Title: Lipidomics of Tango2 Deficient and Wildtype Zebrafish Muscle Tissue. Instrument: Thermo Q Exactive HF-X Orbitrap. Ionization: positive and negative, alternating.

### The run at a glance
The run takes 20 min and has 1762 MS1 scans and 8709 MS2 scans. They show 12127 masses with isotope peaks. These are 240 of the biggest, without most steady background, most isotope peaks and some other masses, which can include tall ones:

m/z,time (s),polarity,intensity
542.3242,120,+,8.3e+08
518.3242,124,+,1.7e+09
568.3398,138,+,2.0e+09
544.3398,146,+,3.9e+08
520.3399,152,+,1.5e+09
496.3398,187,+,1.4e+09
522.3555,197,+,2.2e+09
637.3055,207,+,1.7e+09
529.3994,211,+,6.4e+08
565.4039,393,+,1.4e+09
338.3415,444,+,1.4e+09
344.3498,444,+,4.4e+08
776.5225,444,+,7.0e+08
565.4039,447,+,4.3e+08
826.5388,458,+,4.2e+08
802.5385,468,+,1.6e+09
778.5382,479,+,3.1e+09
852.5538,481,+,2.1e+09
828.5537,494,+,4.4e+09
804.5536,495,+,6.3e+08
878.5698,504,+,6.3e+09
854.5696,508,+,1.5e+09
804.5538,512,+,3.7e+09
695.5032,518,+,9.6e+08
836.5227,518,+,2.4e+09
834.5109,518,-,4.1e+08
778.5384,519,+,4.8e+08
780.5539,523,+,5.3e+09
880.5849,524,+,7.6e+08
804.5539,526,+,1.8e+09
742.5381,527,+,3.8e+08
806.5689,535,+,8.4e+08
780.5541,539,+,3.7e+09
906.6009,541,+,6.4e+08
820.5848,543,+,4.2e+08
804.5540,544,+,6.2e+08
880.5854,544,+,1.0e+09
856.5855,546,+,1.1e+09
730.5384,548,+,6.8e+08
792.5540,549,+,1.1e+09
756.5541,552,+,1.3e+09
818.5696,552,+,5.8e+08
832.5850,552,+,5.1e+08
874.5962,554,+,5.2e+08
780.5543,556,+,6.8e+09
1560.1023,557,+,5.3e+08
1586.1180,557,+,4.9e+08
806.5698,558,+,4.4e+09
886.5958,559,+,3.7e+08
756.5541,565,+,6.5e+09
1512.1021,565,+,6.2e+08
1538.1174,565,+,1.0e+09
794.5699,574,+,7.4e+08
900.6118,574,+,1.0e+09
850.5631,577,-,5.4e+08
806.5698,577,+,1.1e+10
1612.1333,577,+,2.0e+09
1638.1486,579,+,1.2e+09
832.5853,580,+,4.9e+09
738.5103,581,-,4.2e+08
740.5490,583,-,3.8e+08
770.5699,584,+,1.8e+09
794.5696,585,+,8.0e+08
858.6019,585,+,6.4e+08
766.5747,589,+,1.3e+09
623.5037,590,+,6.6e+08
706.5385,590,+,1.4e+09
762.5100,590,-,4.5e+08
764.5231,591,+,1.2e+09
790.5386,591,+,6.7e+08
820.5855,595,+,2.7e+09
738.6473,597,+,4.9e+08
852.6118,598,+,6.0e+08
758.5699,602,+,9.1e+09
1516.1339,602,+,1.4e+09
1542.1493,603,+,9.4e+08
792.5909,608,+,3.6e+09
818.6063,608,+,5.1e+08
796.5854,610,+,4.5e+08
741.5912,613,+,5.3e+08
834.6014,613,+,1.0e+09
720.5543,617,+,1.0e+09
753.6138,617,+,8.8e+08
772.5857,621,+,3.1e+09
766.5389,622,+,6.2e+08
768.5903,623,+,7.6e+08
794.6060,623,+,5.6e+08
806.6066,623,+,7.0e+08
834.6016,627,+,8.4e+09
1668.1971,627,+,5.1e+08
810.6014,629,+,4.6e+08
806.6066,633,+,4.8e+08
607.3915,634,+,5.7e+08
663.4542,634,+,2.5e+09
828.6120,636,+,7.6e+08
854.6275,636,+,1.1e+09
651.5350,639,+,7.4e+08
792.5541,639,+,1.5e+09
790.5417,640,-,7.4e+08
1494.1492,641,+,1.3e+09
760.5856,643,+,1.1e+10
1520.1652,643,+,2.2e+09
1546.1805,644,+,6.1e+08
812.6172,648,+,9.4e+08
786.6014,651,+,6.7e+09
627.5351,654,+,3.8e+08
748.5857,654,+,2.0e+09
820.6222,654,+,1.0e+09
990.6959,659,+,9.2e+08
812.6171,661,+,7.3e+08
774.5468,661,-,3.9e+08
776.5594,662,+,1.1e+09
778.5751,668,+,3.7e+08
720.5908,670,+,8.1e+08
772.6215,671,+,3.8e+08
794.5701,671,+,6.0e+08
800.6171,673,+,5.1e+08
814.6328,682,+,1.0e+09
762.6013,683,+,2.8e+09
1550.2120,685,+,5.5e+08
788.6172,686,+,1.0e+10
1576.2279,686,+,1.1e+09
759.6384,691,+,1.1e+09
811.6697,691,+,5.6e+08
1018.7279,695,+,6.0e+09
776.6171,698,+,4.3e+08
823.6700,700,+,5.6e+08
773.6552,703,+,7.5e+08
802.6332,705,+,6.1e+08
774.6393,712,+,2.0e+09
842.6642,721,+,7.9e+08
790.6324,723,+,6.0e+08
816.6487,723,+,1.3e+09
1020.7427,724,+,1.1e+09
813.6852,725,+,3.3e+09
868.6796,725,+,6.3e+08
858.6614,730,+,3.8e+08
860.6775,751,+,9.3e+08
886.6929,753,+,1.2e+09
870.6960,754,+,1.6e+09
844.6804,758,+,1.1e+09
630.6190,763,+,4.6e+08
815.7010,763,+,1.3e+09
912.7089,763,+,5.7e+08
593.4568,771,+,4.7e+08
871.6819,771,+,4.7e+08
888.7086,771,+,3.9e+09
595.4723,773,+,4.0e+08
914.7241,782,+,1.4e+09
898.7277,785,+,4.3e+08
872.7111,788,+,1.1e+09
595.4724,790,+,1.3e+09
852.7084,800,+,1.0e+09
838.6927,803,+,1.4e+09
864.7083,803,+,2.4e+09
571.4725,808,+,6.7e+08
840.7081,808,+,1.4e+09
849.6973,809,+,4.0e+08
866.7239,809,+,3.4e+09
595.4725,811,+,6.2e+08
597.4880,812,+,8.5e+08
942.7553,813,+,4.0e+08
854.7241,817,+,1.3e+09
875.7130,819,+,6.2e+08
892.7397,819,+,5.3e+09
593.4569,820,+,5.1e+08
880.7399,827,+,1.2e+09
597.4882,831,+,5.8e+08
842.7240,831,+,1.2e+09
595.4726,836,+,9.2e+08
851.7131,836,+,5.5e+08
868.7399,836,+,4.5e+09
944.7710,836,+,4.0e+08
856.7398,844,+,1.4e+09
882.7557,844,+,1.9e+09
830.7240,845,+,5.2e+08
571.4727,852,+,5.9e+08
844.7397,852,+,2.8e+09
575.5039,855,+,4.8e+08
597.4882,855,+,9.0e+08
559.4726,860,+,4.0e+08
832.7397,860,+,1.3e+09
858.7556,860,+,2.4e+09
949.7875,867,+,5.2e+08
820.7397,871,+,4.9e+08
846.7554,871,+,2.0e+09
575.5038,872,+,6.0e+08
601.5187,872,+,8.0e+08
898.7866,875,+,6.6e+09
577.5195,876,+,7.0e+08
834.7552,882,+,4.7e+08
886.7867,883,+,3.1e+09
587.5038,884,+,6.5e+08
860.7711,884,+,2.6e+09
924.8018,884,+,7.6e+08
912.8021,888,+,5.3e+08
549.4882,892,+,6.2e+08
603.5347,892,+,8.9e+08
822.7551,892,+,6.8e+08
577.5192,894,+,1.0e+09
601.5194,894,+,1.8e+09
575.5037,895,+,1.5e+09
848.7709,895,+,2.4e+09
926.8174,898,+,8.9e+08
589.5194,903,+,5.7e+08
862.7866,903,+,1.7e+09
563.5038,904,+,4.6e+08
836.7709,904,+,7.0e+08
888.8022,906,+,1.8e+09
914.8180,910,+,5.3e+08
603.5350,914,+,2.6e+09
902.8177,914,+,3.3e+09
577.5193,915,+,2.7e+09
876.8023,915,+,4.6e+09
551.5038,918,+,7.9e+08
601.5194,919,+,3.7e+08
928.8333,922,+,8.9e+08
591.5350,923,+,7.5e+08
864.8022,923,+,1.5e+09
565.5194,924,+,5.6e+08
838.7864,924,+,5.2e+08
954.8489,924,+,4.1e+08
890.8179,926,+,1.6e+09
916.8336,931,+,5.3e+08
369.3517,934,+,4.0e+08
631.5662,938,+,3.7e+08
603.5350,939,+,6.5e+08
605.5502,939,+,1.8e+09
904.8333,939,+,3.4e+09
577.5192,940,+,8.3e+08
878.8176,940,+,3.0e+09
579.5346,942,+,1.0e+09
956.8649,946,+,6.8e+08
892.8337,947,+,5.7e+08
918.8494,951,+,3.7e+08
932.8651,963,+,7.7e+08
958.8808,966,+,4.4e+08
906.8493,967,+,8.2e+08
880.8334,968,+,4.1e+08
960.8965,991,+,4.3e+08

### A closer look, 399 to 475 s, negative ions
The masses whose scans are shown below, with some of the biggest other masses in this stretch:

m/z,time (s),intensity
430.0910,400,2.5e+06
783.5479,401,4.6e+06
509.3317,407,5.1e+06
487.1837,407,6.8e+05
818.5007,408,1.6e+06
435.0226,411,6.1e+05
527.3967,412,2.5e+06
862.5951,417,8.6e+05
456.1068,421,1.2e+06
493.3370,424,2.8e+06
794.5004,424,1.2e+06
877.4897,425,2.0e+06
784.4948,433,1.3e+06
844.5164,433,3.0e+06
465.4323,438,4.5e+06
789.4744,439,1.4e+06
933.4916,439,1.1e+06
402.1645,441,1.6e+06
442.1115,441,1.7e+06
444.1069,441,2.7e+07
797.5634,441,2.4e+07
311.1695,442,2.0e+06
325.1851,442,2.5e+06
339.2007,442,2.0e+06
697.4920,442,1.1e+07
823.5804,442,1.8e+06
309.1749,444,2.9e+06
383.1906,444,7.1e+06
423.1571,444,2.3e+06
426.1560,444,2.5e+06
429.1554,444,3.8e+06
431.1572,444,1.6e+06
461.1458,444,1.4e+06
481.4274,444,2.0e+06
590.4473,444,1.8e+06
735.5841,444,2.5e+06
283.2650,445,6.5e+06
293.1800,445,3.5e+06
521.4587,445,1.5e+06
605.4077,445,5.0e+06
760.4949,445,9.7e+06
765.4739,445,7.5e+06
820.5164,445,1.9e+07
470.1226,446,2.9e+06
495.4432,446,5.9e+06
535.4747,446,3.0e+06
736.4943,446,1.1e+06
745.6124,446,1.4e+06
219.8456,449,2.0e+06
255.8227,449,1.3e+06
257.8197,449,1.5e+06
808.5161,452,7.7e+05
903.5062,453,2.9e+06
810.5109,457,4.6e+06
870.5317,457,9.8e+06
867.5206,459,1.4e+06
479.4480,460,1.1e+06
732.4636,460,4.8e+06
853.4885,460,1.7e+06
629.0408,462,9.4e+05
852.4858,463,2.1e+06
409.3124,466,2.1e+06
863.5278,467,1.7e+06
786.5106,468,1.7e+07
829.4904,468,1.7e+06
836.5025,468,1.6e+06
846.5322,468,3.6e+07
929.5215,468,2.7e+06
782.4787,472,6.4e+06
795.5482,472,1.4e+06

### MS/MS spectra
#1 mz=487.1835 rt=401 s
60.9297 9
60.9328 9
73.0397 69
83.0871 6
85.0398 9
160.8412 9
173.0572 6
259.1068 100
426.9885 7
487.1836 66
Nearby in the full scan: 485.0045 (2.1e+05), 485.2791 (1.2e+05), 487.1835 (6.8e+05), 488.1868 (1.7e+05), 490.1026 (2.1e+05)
Fragments with one fitting formula: 173.0572 C6H9N2O4-, 83.0871 C6H11-.

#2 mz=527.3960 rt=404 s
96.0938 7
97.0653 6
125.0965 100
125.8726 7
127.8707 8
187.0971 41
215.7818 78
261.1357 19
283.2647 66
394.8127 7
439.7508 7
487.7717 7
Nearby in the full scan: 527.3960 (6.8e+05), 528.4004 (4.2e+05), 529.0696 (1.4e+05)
Best ion formula, uncertain: C30H55O7-.

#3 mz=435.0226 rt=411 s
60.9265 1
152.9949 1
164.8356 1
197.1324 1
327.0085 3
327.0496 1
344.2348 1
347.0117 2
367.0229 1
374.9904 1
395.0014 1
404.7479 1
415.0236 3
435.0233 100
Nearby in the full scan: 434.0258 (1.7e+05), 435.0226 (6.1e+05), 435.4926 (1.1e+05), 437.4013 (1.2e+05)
Reads as inorganic or metal-containing ion. This scan alone may not settle the call. Confidence 0.78.

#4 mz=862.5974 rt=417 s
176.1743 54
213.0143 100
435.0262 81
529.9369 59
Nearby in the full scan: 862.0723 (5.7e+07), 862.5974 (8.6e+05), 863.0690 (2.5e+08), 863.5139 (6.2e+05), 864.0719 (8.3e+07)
Best ion formula, uncertain: C49H85NO9P-. The spectrum may be mixed.

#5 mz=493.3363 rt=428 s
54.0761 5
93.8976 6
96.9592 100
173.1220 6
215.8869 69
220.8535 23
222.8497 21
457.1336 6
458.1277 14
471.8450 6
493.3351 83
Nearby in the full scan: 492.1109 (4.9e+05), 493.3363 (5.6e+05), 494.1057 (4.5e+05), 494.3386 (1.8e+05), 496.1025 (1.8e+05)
Best ion formula, uncertain: C29H49O4S-.

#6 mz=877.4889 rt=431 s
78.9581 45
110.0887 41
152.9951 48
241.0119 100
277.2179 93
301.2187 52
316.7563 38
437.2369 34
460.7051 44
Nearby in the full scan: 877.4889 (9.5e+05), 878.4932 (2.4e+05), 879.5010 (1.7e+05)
Lipid: PI 18:3_20:5 (C47H75O13P, [M-H]-).

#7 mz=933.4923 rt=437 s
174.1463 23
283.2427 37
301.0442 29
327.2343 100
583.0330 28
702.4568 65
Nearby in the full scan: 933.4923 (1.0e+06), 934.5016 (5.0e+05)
Best ion formula, uncertain: C46H79O15P2-. Confidence 0.61.
Candidates for C45H78O13P2 [M+HCOO]-, with the chance of each:
CCC=CCC=CCC=CCC=CCC=CCC=CCCC(=O)OC(COC(=O)CCCCCCCCCCCCCCCC)COP(=O)(O)OCC(O)COP(=O)(O)O (0.09)
CCC=CCC=CCC=CCC=CCC=CCC=CCCC(=O)OCC(COP(=O)(O)OCC(O)COP(=O)(O)O)OC(=O)CCCCCCCCCCCCCCCC (0.04)
none of these (0.87)

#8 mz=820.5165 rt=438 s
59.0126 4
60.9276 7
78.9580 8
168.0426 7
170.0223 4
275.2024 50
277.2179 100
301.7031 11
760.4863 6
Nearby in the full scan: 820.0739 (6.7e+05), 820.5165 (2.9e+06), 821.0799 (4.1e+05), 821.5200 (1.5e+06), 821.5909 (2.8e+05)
Ion C45H75NO10P-, likely [M+HCOO]- of C44H74NO8P; structure open. Confidence 0.81.

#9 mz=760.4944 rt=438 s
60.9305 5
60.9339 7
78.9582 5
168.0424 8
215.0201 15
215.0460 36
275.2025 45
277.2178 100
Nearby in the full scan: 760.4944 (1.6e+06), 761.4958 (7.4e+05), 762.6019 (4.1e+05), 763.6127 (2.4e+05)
Best ion formula, uncertain: C43H71NO8P-. Another ion of the same compound would help confirm this. Confidence 0.81.

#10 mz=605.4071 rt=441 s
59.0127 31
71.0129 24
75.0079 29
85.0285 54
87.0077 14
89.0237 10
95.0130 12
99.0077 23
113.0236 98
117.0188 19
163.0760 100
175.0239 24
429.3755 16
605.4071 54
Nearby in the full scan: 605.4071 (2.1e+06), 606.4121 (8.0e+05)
Losses from the precursor: C6H8O6 to 429.3755.

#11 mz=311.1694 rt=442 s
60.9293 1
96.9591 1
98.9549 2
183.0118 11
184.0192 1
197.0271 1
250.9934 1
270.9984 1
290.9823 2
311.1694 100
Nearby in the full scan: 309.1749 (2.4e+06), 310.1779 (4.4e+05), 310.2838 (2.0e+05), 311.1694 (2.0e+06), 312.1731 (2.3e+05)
Ion formula C17H27O3S-; adduct and structure open.

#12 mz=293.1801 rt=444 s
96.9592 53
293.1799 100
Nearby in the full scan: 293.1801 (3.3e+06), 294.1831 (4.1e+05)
Ion C14H29O4S-, likely [M-H]- of C14H30O4S; structure open.

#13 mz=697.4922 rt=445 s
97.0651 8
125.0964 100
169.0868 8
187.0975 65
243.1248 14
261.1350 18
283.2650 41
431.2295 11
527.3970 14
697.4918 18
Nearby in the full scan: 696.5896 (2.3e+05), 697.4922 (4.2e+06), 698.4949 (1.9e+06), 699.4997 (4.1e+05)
Best ion formula, uncertain: C39H69O10-. Confidence 0.84.

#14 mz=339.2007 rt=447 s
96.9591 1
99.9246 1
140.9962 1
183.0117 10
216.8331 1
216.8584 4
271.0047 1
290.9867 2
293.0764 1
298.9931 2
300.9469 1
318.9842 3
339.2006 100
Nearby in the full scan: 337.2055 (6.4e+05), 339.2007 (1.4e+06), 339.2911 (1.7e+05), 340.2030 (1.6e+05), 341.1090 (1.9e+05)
Best ion formula, uncertain: C19H31O3S-. This scan alone may not settle the call.

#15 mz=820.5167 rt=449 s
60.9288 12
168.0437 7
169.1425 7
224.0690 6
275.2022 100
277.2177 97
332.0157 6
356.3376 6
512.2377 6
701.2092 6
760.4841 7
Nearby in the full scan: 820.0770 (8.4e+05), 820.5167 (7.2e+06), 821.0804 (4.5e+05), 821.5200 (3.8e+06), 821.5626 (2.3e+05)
Ion C45H75NO10P-, likely [M+HCOO]- of C44H74NO8P; structure open. Confidence 0.82.

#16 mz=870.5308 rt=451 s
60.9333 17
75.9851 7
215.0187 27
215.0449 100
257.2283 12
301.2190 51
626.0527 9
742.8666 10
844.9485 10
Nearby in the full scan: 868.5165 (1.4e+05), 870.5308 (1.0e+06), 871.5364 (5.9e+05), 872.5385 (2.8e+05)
A weak lead: PC 40:10, C48H76NO8P, [M+HCOO]-. Confidence 0.51.

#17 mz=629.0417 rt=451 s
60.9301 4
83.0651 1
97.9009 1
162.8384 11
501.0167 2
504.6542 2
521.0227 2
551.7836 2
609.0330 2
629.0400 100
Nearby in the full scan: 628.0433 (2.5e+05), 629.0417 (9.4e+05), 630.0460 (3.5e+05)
Reads as inorganic or metal-containing ion. Confidence 0.80.

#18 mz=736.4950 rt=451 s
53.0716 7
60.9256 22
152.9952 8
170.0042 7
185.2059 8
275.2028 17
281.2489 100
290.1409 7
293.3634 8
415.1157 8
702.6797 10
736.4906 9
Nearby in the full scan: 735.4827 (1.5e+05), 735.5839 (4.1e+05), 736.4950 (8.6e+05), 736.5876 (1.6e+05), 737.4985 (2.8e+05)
A weak lead: PE 36:5, C41H72NO8P, [M-H]-. This scan alone may not settle the call. Confidence 0.66.

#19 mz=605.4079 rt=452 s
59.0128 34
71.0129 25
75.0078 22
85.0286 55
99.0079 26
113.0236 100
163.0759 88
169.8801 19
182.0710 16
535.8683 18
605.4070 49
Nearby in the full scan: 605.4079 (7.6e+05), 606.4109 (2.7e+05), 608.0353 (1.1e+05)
Ion formula C35H57O8-; adduct and structure open. This scan alone may not settle the call.

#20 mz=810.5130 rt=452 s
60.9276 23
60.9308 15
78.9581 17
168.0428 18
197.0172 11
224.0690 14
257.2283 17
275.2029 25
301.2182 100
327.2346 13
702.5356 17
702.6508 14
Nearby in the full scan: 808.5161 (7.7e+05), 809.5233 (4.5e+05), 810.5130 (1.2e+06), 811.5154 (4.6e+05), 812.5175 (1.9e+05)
Best ion formula, uncertain: C47H73NO8P-. Another ion of the same compound would help confirm this. Confidence 0.71.

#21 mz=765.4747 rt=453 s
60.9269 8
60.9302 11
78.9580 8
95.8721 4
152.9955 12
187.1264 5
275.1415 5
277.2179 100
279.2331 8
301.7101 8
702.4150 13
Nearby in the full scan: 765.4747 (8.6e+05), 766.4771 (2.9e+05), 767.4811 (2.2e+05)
Fragments are those of a phosphatidylglycerol (or its isomer BMP). Mass fits PG 18:3_18:3, C42H71O10P, as [M-H]-.

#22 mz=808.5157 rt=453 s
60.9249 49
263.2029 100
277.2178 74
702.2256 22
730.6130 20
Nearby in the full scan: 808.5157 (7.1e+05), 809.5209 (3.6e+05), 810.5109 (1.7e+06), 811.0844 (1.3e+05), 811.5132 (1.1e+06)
Ion C44H75NO10P-, likely [M+HCOO]- of C43H74NO8P; structure open. Confidence 0.75.

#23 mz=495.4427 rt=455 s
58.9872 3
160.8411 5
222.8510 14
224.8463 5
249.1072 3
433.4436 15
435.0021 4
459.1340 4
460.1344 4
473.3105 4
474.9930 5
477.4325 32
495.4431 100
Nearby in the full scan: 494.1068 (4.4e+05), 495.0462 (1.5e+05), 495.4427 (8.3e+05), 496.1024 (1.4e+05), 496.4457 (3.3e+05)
Losses from the precursor: H2O to 477.4325. Ion C31H59O4-, likely [M-H]- of C31H60O4; structure open.

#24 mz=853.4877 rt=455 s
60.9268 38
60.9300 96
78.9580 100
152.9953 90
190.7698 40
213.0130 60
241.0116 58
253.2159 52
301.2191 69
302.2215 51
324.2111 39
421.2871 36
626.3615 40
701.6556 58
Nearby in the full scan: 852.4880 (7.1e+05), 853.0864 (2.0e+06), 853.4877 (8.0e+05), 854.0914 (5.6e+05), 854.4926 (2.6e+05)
Best ion formula, uncertain: C45H74O13P-. The spectrum may be mixed.

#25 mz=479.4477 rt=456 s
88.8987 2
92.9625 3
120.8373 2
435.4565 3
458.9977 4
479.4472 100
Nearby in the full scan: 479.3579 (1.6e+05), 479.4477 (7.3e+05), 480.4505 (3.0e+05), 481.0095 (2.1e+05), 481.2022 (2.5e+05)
Best ion formula, uncertain: C31H59O3-. This scan alone may not settle the call.

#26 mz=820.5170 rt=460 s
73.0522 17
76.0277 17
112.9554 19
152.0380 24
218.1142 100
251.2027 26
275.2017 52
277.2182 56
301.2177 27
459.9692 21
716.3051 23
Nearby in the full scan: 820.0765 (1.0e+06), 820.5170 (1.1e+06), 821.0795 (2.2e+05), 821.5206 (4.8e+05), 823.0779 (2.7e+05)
Best ion formula, uncertain: C45H75NO10P-. This scan alone may not settle the call. The spectrum may be mixed.

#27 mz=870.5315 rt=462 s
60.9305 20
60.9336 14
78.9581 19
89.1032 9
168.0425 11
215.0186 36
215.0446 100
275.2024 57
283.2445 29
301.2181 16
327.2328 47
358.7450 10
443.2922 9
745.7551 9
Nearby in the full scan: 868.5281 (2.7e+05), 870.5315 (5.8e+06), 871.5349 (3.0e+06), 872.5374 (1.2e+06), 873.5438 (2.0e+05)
Best ion formula, uncertain: C49H77NO10P-. Confidence 0.51.

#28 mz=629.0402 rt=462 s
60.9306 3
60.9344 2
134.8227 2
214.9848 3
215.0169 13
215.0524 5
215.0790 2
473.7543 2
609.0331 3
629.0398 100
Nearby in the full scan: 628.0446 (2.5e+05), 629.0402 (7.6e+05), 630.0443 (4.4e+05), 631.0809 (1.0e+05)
Reads as inorganic or metal-containing ion. This scan alone may not settle the call. Confidence 0.78.

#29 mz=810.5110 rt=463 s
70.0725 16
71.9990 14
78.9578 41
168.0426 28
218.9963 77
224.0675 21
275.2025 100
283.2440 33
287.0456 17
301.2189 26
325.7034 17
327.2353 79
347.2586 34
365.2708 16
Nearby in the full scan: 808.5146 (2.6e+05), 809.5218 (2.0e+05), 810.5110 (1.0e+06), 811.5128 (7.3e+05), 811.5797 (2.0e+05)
Best ion formula, uncertain: C47H73NO8P-. Another ion of the same compound would help confirm this. Confidence 0.65.

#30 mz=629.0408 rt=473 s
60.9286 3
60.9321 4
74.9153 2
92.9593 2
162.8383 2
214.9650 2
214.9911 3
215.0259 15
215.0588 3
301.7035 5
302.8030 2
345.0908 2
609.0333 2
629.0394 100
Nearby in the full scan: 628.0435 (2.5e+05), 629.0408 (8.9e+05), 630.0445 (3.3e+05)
Reads as inorganic or metal-containing ion. This scan alone may not settle the call. Confidence 0.78.

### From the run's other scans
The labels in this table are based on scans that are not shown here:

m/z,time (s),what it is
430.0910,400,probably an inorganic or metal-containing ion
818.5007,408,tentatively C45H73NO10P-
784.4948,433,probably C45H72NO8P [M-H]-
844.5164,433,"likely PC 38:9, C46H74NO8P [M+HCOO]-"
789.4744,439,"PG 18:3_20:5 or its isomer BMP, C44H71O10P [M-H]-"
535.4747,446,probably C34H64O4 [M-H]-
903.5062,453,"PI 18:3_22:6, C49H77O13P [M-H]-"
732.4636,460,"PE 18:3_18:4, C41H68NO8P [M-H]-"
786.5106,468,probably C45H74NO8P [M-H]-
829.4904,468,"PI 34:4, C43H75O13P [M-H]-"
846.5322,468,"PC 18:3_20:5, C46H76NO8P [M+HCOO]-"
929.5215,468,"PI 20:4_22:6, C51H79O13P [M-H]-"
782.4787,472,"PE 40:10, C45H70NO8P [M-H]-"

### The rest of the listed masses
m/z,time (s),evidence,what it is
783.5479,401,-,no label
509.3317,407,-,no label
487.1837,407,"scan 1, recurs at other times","no label (perhaps background, or a peak's tail)"
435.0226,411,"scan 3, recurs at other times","probably an inorganic or metal-containing ion (perhaps background, or a peak's tail)"
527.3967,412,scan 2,tentatively C30H55O7-
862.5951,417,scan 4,tentatively C49H85NO9P- (the spectrum may be mixed)
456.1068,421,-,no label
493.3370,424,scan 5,tentatively C29H49O4S-
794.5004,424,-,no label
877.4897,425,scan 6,"PI 18:3_20:5, C47H75O13P [M-H]-"
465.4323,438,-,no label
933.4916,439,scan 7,tentatively C46H79O15P2-
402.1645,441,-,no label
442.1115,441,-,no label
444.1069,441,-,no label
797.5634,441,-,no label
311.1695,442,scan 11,probably C17H27O3S-
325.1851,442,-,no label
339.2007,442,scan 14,tentatively C19H31O3S-
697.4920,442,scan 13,tentatively C39H69O10-
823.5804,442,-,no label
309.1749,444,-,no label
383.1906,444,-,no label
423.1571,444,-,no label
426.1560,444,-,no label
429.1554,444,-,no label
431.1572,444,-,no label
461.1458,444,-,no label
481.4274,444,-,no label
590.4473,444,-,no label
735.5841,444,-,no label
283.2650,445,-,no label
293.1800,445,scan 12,probably C14H30O4S [M-H]-
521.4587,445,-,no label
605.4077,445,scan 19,probably C35H57O8-
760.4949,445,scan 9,tentatively C43H71NO8P-
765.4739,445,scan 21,"PG 18:3_18:3 or its isomer BMP, C42H71O10P [M-H]-"
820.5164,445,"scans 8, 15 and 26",probably C44H74NO8P [M+HCOO]-
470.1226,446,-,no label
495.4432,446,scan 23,probably C31H60O4 [M-H]-
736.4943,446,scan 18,"tentatively PE 36:5, C41H72NO8P [M-H]-"
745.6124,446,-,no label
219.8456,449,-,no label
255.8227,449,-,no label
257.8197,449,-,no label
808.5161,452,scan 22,probably C43H74NO8P [M+HCOO]-
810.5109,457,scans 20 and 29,tentatively C47H73NO8P-
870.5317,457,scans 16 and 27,"tentatively PC 40:10, C48H76NO8P [M+HCOO]-"
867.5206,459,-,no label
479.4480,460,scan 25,tentatively C31H59O3-
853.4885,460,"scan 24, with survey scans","probably an isotope peak of 852.4858, and not the ion that its scan alone suggests"
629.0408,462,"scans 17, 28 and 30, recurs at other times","probably an inorganic or metal-containing ion (perhaps background, or a peak's tail)"
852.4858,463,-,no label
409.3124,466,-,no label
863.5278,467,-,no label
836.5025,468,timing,probably [M+Cl]- of the molecule that gives 846.5322 (PC 18:3_20:5)
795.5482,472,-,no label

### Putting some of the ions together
- At 468 s, 2 masses probably come from one molecule, PC 18:3_20:5 (C46H76NO8P): 846.5322 [M+HCOO]- and 836.5025 [M+Cl]-.